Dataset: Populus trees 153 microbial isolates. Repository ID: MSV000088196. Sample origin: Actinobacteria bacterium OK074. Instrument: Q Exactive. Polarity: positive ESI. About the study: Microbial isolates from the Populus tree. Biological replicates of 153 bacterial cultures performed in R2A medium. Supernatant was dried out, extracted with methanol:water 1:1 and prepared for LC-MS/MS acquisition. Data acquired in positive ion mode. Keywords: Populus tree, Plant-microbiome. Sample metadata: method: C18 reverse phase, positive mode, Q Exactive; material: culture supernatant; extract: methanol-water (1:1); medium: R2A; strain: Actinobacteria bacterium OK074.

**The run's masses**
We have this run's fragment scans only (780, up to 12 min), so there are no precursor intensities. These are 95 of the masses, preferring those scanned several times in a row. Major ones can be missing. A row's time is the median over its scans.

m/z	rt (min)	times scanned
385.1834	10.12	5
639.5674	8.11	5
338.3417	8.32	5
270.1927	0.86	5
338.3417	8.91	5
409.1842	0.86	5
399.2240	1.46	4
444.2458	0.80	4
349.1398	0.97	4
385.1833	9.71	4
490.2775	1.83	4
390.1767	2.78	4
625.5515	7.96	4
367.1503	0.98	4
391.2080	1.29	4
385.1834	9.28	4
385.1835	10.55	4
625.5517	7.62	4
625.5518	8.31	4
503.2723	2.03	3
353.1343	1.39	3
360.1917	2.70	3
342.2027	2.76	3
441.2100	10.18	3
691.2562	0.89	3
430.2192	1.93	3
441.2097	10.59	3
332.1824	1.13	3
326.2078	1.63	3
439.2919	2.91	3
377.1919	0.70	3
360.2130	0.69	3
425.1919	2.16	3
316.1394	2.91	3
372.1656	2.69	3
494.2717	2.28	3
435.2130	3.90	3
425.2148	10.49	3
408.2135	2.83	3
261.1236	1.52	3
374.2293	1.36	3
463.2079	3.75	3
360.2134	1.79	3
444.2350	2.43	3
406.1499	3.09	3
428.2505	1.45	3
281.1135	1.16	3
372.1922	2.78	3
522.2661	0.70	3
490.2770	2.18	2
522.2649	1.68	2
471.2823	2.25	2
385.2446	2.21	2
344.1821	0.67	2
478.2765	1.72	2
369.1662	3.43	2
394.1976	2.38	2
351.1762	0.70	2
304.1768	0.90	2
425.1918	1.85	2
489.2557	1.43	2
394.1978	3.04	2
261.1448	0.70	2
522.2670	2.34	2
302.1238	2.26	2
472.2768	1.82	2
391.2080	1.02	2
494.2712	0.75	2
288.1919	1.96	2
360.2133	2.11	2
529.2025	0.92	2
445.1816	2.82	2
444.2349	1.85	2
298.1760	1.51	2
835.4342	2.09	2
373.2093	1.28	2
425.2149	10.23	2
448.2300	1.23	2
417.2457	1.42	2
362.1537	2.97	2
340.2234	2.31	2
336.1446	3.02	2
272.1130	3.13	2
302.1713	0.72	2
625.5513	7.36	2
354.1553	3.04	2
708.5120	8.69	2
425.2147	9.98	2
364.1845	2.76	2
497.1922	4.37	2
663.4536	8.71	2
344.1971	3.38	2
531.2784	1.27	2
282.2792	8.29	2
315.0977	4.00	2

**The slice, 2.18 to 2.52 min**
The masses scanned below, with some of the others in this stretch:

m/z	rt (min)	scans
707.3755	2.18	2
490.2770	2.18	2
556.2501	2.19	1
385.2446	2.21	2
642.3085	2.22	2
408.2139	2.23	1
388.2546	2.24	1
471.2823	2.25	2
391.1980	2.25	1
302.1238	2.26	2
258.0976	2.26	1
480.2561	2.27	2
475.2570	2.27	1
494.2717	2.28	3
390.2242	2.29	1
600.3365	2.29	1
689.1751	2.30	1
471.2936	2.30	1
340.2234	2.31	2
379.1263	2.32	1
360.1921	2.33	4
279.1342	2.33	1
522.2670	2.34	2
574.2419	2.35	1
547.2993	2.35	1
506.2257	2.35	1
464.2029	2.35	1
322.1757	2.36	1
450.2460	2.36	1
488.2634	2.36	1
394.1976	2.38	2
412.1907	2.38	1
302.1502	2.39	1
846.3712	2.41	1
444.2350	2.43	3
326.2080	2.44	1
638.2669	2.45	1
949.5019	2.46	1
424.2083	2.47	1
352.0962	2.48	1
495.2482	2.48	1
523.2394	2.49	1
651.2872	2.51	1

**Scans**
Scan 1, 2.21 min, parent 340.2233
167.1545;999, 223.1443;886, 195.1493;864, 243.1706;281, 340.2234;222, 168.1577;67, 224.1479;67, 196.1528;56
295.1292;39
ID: Best ion formula, uncertain: C17H30N3O4+.
Assigned peaks:
- 167.1545 C10H19N2+ (C7H11NO4 lost)
- 195.1493 C11H19N2O+ (C6H11NO3 lost)
- 223.1443 C12H19N2O2+ (C5H11NO2 lost)
- 243.1706 C12H23N2O3+ (C5H7NO lost)
- 340.2234 precursor

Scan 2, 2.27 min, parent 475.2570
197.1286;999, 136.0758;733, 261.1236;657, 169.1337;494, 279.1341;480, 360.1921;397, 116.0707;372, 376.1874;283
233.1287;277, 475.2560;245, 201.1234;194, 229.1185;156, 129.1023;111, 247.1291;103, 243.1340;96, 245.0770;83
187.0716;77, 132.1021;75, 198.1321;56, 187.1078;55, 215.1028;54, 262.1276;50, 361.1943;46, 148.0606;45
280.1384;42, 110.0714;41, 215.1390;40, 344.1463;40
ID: Ion C24H35N4O6+, likely [M+H]+ of C24H34N4O6; structure open. Class: Polypeptides.
Structure candidates for C24H34N4O6 [M+H]+, most likely first:
- CC(C)C(N)C(=O)N1CCCC1C(=O)NC(Cc1ccc(O)cc1)C(=O)N1CCCC1C(=O)O (in silico) (0.23)
- not listed (0.77)
Assigned peaks:
- 110.0714 C5H8N3+
- 116.0707 C5H10NO2+
- 132.1021 C6H14NO2+
- 136.0758 C8H10NO+
- 148.0606 C5H10NO4+
- 169.1337 C9H17N2O+
- 187.0716 C7H11N2O4+
- 187.1078 C8H15N2O3+
- 197.1286 C10H17N2O2+
- 201.1234 C9H17N2O3+
- 215.1028 C9H15N2O4+
- 229.1185 C10H17N2O4+
- 233.1287 C13H17N2O2+
- 243.1340 C11H19N2O4+
- 245.0770 C9H13N2O6+
- 247.1291 C10H19N2O5+
- 261.1236 C14H17N2O3+
- 279.1341 C14H19N2O4+ (C10H16N2O2 lost)
- 360.1921 C19H26N3O4+ (C5H9NO2 lost)
- 376.1874 C19H26N3O5+ (C5H9NO lost)
- 475.2560 precursor

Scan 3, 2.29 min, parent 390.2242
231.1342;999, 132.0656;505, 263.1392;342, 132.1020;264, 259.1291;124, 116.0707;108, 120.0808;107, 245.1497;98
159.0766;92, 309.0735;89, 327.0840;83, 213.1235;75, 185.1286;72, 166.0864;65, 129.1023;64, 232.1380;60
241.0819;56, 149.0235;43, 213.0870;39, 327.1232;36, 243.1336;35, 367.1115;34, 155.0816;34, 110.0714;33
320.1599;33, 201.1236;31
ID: By mass alone: 166.0864 C9H12NO2+, 159.0766 C6H11N2O3+, 132.1020 C6H14NO2+, 132.0656 C5H10NO3+, 116.0707 C5H10NO2+.

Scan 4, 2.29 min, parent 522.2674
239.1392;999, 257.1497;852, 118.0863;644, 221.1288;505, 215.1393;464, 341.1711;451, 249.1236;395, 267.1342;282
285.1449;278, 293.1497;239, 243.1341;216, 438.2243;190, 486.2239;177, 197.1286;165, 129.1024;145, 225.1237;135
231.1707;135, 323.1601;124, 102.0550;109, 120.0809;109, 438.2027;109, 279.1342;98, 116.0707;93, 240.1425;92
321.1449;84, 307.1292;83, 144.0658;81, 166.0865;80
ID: Best ion formula, uncertain: C22H40N3O11+.
Assigned peaks:
- 102.0550 C4H8NO2+
- 116.0707 C5H10NO2+
- 118.0863 C5H12NO2+
- 144.0658 C6H10NO3+
- 166.0865 C9H12NO2+
- 197.1286 C10H17N2O2+
- 215.1393 C10H19N2O3+
- 221.1288 C12H17N2O2+
- 225.1237 C11H17N2O3+
- 231.1707 C11H23N2O3+
- 239.1392 C12H19N2O3+
- 243.1341 C11H19N2O4+
- 249.1236 C13H17N2O3+
- 257.1497 C12H21N2O4+
- 267.1342 C13H19N2O4+
- 279.1342 C14H19N2O4+
- 285.1449 C13H21N2O5+
- 341.1711 C16H25N2O6+ (C6H15NO5 lost)
- 438.2243 C21H32N3O7+

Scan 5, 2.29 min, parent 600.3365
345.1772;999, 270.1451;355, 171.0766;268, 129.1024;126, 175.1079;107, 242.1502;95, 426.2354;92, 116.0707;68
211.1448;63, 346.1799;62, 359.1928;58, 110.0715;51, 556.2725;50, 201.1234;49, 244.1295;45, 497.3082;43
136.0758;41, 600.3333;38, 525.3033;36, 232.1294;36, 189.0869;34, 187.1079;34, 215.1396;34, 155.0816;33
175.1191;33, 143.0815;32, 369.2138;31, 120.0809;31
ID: Ion C26H46N7O9+, likely [M+H]+ of C26H45N7O9; structure open.
Assigned peaks:
- 110.0715 C5H8N3+
- 116.0707 C5H10NO2+
- 136.0758 C8H10NO+
- 171.0766 C7H11N2O3+
- 175.1079 C7H15N2O3+
- 201.1234 C9H17N2O3+
- 211.1448 C11H19N2O2+
- 242.1502 C11H20N3O3+
- 244.1295 C10H18N3O4+
- 270.1451 C12H20N3O4+
- 345.1772 C14H25N4O6+
- 359.1928 C15H27N4O6+
- 426.2354 C19H32N5O6+ (C7H14N2O3 lost)
- 497.3082 C23H41N6O6+ (C3H5NO3 lost)
- 556.2725 C23H38N7O9+ (C3H8 lost)
- 600.3333 precursor

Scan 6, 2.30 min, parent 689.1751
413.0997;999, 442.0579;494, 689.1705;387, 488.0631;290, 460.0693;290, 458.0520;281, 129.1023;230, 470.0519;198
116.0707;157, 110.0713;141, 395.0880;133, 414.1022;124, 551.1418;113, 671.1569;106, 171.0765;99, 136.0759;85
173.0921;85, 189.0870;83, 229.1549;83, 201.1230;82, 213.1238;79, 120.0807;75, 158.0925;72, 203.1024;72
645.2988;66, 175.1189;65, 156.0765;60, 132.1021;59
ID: By mass alone: 173.0921 C7H13N2O3+, 171.0765 C7H11N2O3+, 158.0925 C6H12N3O2+, 156.0765 C6H10N3O2+, 136.0759 C8H10NO+, 132.1021 C6H14NO2+, 116.0707 C5H10NO2+, 110.0713 C5H8N3+.

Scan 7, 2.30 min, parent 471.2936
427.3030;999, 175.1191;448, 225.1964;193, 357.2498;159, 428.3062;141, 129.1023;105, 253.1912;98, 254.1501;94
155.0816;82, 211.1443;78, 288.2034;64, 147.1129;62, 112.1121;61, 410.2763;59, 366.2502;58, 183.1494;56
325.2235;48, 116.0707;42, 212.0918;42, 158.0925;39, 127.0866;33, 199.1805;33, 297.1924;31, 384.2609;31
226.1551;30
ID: Mass differences fit CO2 to 427.3030. By mass alone: 155.0816 C7H11N2O2+, 147.1129 C6H15N2O2+, 112.1121 C7H14N+.

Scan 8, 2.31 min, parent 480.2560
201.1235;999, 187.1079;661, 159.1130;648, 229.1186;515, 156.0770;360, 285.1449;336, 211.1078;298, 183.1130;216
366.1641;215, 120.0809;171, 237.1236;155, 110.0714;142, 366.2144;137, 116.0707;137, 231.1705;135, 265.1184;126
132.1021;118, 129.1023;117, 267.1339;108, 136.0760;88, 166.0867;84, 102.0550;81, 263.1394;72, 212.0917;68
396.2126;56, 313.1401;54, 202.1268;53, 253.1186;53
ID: Ion C20H38N3O10+, likely [M+H]+ of C20H37N3O10; structure open.
Assigned peaks:
- 102.0550 C4H8NO2+
- 110.0714 C5H8N3+
- 116.0707 C5H10NO2+
- 132.1021 C6H14NO2+
- 136.0760 C8H10NO+
- 156.0770 C6H10N3O2+
- 159.1130 C7H15N2O2+
- 166.0867 C9H12NO2+
- 183.1130 C9H15N2O2+
- 187.1079 C8H15N2O3+
- 201.1235 C9H17N2O3+
- 211.1078 C10H15N2O3+
- 212.0917 C10H14NO4+
- 229.1186 C10H17N2O4+
- 231.1705 C11H23N2O3+
- 237.1236 C12H17N2O3+
- 253.1186 C12H17N2O4+
- 263.1394 C14H19N2O3+
- 285.1449 C13H21N2O5+ (C7H17NO5 lost)
- 366.2144 C19H30N2O5+•
- 396.2126 C19H30N3O6+

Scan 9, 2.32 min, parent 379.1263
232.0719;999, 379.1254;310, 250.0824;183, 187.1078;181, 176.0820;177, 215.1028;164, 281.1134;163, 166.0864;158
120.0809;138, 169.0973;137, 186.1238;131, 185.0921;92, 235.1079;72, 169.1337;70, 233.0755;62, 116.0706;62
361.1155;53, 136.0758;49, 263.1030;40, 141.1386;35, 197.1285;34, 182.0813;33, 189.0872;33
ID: By mass alone: 169.1337 C9H17N2O+, 169.0973 C8H13N2O2+, 166.0864 C9H12NO2+, 116.0706 C5H10NO2+.

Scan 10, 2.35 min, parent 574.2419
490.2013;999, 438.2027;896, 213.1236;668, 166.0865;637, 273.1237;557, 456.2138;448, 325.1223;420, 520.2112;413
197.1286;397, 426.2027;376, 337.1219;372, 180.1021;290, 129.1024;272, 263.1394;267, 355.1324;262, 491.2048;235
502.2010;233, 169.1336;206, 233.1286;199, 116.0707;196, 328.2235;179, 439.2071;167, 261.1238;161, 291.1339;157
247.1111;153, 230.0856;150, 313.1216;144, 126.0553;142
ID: Mass differences fit 3 H2O to 520.2112. By mass alone: 169.1336 C9H17N2O+, 166.0865 C9H12NO2+, 126.0553 C6H8NO2+, 116.0707 C5H10NO2+.

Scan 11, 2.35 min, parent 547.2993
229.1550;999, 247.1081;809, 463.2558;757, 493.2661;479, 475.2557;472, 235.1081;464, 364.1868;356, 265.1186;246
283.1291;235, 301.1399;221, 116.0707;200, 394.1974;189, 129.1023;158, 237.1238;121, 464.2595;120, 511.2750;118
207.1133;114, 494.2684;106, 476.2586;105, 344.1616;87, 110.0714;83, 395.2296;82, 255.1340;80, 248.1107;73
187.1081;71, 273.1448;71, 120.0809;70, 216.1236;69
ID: Formula candidates: C27H44N2NaO8+, score 0.23. By mass alone: 116.0707 C5H10NO2+, 110.0714 C5H8N3+.

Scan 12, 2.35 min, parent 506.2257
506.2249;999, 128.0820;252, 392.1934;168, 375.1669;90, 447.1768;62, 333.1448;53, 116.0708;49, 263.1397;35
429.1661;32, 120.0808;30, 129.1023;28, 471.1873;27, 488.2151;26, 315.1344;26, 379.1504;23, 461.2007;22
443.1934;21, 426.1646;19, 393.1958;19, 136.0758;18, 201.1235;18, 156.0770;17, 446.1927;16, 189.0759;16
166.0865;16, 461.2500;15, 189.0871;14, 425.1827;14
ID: Best ion formula, uncertain: C23H32N5O8+.
Assigned peaks:
- 116.0708 C5H10NO2+
- 128.0820 C5H10N3O+
- 136.0758 C8H10NO+
- 156.0770 C6H10N3O2+
- 166.0865 C9H12NO2+
- 189.0759 C8H13O5+
- 189.0871 C7H13N2O4+
- 201.1235 C9H17N2O3+
- 263.1397 C14H19N2O3+
- 315.1344 C17H19N2O4+ (C6H13N3O4 lost)
- 333.1448 C17H21N2O5+ (C6H11N3O3 lost)
- 375.1669 C18H23N4O5+ (C5H9NO3 lost)
- 379.1504 C18H23N2O7+ (C5H9N3O lost)
- 392.1934 C18H26N5O5+ (C5H6O3 lost)
- 425.1827 C22H25N4O5+
- 429.1661 C22H25N2O7+ (CH7N3O lost)
- 443.1934 C22H27N4O6+ (CH5NO2 lost)
- 446.1927 C22H28N3O7+ (CH4N2O lost)
- 447.1768 C22H27N2O8+ (CH5N3 lost)
- 471.1873 C23H27N4O7+ (H2O + NH3 lost)
- 488.2151 C23H30N5O7+ (H2O lost)
- 506.2249 precursor

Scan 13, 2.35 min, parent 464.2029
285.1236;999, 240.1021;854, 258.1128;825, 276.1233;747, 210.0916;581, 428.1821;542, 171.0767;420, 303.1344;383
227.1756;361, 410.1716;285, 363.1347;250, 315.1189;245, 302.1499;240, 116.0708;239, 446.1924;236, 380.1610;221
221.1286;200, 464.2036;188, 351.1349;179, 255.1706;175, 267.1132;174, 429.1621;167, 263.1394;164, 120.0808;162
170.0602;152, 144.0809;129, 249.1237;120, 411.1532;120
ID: Ion C22H30N3O8+, likely [M+H]+ of C22H29N3O8; structure open.
Assigned peaks:
- 116.0708 C5H10NO2+
- 144.0809 C10H10N+
- 170.0602 C11H8NO+
- 171.0767 C7H11N2O3+
- 210.0916 C14H12NO+
- 221.1286 C12H17N2O2+
- 227.1756 C12H23N2O2+
- 240.1021 C15H14NO2+
- 249.1237 C13H17N2O3+
- 255.1706 C13H23N2O3+
- 258.1128 C15H16NO3+
- 263.1394 C14H19N2O3+
- 267.1132 C16H15N2O2+ (C6H15NO6 lost)
- 276.1233 C15H18NO4+ (C7H12N2O4 lost)
- 285.1236 C16H17N2O3+ (C6H13NO5 lost)
- 302.1499 C16H20N3O3+ (C6H10O5 lost)
- 303.1344 C16H19N2O4+ (C6H11NO4 lost)
- 315.1189 C13H19N2O7+ (C9H11NO lost)
- 351.1349 C20H19N2O4+
- 363.1347 C21H19N2O4+
- 380.1610 C21H22N3O4+
- 410.1716 C22H24N3O5+ (3 H2O lost)
- 428.1821 C22H26N3O6+ (2 H2O lost)
- 446.1924 C22H28N3O7+ (H2O lost)
- 464.2036 precursor

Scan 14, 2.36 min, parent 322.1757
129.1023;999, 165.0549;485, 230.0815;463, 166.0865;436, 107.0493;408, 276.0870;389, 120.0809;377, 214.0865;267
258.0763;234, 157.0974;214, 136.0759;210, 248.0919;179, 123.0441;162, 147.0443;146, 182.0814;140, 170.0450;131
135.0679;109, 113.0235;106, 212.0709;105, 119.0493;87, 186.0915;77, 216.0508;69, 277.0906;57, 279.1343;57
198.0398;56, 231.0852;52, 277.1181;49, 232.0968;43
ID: Best ion formula, uncertain: C16H24N3O4+. This scan alone may not settle the call.
Structure candidates for C16H23N3O4 [M+H]+, most likely first:
- Val-Gly-Phe, CC(C)C(N)C(=O)NCC(=O)NC(Cc1ccccc1)C(=O)O (0.33)
- not listed (0.67)
Assigned peaks:
- 107.0493 C7H7O+
- 113.0235 C5H5O3+
- 119.0493 C8H7O+
- 123.0441 C7H7O2+ (C9H17N3O2 lost)
- 135.0679 C8H9NO+•
- 136.0759 C8H10NO+ (C8H14N2O3 lost)
- 147.0443 C9H7O2+ (C7H17N3O2 lost)
- 157.0974 C7H13N2O2+ (C9H11NO2 lost)
- 165.0549 C9H9O3+ (C7H15N3O lost)
- 166.0865 C9H12NO2+ (C7H12N2O2 lost)
- 170.0450 C7H8NO4+ (C9H16N2 lost)
- 182.0814 C9H12NO3+ (C7H12N2O lost)
- 186.0915 C12H12NO+ (C4H12N2O3 lost)
- 212.0709 C13H10NO2+
- 214.0865 C13H12NO2+
- 230.0815 C13H12NO3+
- 232.0968 C13H14NO3+ (C3H10N2O lost)
- 248.0919 C13H14NO4+ (C3H10N2 lost)
- 277.1181 C14H17N2O4+ (C2H7N lost)
- 279.1343 C14H19N2O4+ (C2H5N lost)

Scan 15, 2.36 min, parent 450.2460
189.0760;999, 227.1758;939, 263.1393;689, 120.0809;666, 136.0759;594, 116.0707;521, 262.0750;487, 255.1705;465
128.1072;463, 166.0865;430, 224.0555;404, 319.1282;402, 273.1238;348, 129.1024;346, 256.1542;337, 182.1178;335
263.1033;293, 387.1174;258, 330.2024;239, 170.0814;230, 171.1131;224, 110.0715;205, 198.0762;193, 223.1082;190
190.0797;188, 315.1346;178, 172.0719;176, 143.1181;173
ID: By mass alone: 172.0719 C6H10N3O3+, 171.1131 C8H15N2O2+, 170.0814 C8H12NO3+, 166.0865 C9H12NO2+, 143.1181 C7H15N2O+, 136.0759 C8H10NO+, 128.1072 C7H14NO+, 116.0707 C5H10NO2+, 110.0715 C5H8N3+. Commonly read as 136.0759 (tyrosine immonium), 110.0715 (histidine immonium), though other structures fit.

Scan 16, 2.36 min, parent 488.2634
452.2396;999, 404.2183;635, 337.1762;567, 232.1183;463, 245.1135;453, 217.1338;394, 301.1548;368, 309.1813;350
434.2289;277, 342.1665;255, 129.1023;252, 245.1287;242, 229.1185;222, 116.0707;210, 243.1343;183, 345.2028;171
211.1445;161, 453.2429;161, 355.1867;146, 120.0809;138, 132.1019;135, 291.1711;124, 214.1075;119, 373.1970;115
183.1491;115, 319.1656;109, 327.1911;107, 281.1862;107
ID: By mass alone: 132.1019 C6H14NO2+, 116.0707 C5H10NO2+.

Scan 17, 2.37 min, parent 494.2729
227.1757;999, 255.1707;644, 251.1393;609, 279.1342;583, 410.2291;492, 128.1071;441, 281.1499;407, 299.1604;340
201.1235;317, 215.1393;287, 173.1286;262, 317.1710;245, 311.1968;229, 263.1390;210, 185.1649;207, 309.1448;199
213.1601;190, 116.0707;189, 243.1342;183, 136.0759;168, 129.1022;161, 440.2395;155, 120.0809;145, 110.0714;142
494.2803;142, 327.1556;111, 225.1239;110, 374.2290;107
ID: By mass alone: 173.1286 C8H17N2O2+, 136.0759 C8H10NO+, 128.1071 C7H14NO+, 116.0707 C5H10NO2+, 110.0714 C5H8N3+. Commonly read as 136.0759 (tyrosine immonium), though other structures fit.

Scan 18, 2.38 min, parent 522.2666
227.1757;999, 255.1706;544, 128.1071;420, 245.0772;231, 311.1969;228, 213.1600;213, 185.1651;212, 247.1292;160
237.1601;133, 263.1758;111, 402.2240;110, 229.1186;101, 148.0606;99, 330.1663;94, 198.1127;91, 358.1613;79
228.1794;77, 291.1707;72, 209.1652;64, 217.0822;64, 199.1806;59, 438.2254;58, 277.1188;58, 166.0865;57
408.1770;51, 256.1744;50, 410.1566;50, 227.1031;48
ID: Formula candidates: C22H40N3O11+, score 0.10. By mass alone: 166.0865 C9H12NO2+, 148.0606 C5H10NO4+, 128.1071 C7H14NO+.

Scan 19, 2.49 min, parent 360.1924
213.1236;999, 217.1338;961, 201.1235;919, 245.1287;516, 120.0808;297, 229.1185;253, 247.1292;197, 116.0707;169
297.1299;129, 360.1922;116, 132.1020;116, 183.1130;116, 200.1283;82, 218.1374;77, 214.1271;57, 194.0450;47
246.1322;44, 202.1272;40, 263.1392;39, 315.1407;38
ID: Likely Phe-Pro-Pro, NC(Cc1ccccc1)C(=O)N1CCCC1C(=O)N1CCCC1C(=O)O or a close isomer (C19H25N3O4, [M+H]+).
Assigned peaks:
- 116.0707 C5H10NO2+
- 132.1020 C6H14NO2+
- 183.1130 C9H15N2O2+ (C10H11NO2 lost)
- 194.0450 C9H8NO4+ (C10H18N2 lost)
- 200.1283 C10H18NO3+ (C9H8N2O lost)
- 201.1235 C9H17N2O3+ (C10H9NO lost)
- 213.1236 C10H17N2O3+ (C9H9NO lost)
- 217.1338 C13H17N2O+ (C6H9NO3 lost)
- 229.1185 C10H17N2O4+ (C9H9N lost)
- 245.1287 C14H17N2O2+ (C5H9NO2 lost)
- 360.1922 precursor

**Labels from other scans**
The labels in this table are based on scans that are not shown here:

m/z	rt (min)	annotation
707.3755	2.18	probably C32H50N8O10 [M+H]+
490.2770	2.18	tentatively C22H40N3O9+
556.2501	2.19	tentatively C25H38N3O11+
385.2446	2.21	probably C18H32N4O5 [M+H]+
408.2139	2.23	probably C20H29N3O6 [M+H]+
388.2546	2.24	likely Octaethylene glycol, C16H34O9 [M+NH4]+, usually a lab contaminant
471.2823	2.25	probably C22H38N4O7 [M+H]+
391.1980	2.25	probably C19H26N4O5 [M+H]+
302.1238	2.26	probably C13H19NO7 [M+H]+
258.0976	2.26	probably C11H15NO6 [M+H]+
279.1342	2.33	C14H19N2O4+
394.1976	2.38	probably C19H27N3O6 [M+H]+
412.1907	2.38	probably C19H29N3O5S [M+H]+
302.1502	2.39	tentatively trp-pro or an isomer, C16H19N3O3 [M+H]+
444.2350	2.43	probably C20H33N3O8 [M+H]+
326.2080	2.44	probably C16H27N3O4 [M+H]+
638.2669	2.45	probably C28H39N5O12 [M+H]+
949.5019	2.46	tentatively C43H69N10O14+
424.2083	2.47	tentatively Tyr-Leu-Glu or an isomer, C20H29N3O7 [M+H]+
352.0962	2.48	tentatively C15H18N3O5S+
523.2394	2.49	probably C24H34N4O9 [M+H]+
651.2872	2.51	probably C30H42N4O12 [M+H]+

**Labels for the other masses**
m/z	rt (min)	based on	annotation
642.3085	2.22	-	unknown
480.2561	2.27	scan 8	probably C20H37N3O10 [M+H]+
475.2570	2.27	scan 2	probably C24H34N4O6 [M+H]+
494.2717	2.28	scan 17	unknown
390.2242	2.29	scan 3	unknown
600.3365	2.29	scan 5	probably C26H45N7O9 [M+H]+
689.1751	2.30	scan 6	unknown
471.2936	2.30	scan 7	unknown
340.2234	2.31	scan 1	tentatively C17H30N3O4+
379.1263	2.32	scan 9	unknown
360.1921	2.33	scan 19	likely Phe-Pro-Pro or an isomer, C19H25N3O4 [M+H]+
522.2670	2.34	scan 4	tentatively C22H40N3O11+
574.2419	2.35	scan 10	unknown
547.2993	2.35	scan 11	unknown
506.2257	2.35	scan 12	tentatively C23H32N5O8+
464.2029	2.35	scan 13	probably C22H29N3O8 [M+H]+
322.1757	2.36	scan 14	tentatively C16H24N3O4+
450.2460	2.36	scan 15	unknown
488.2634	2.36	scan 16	unknown
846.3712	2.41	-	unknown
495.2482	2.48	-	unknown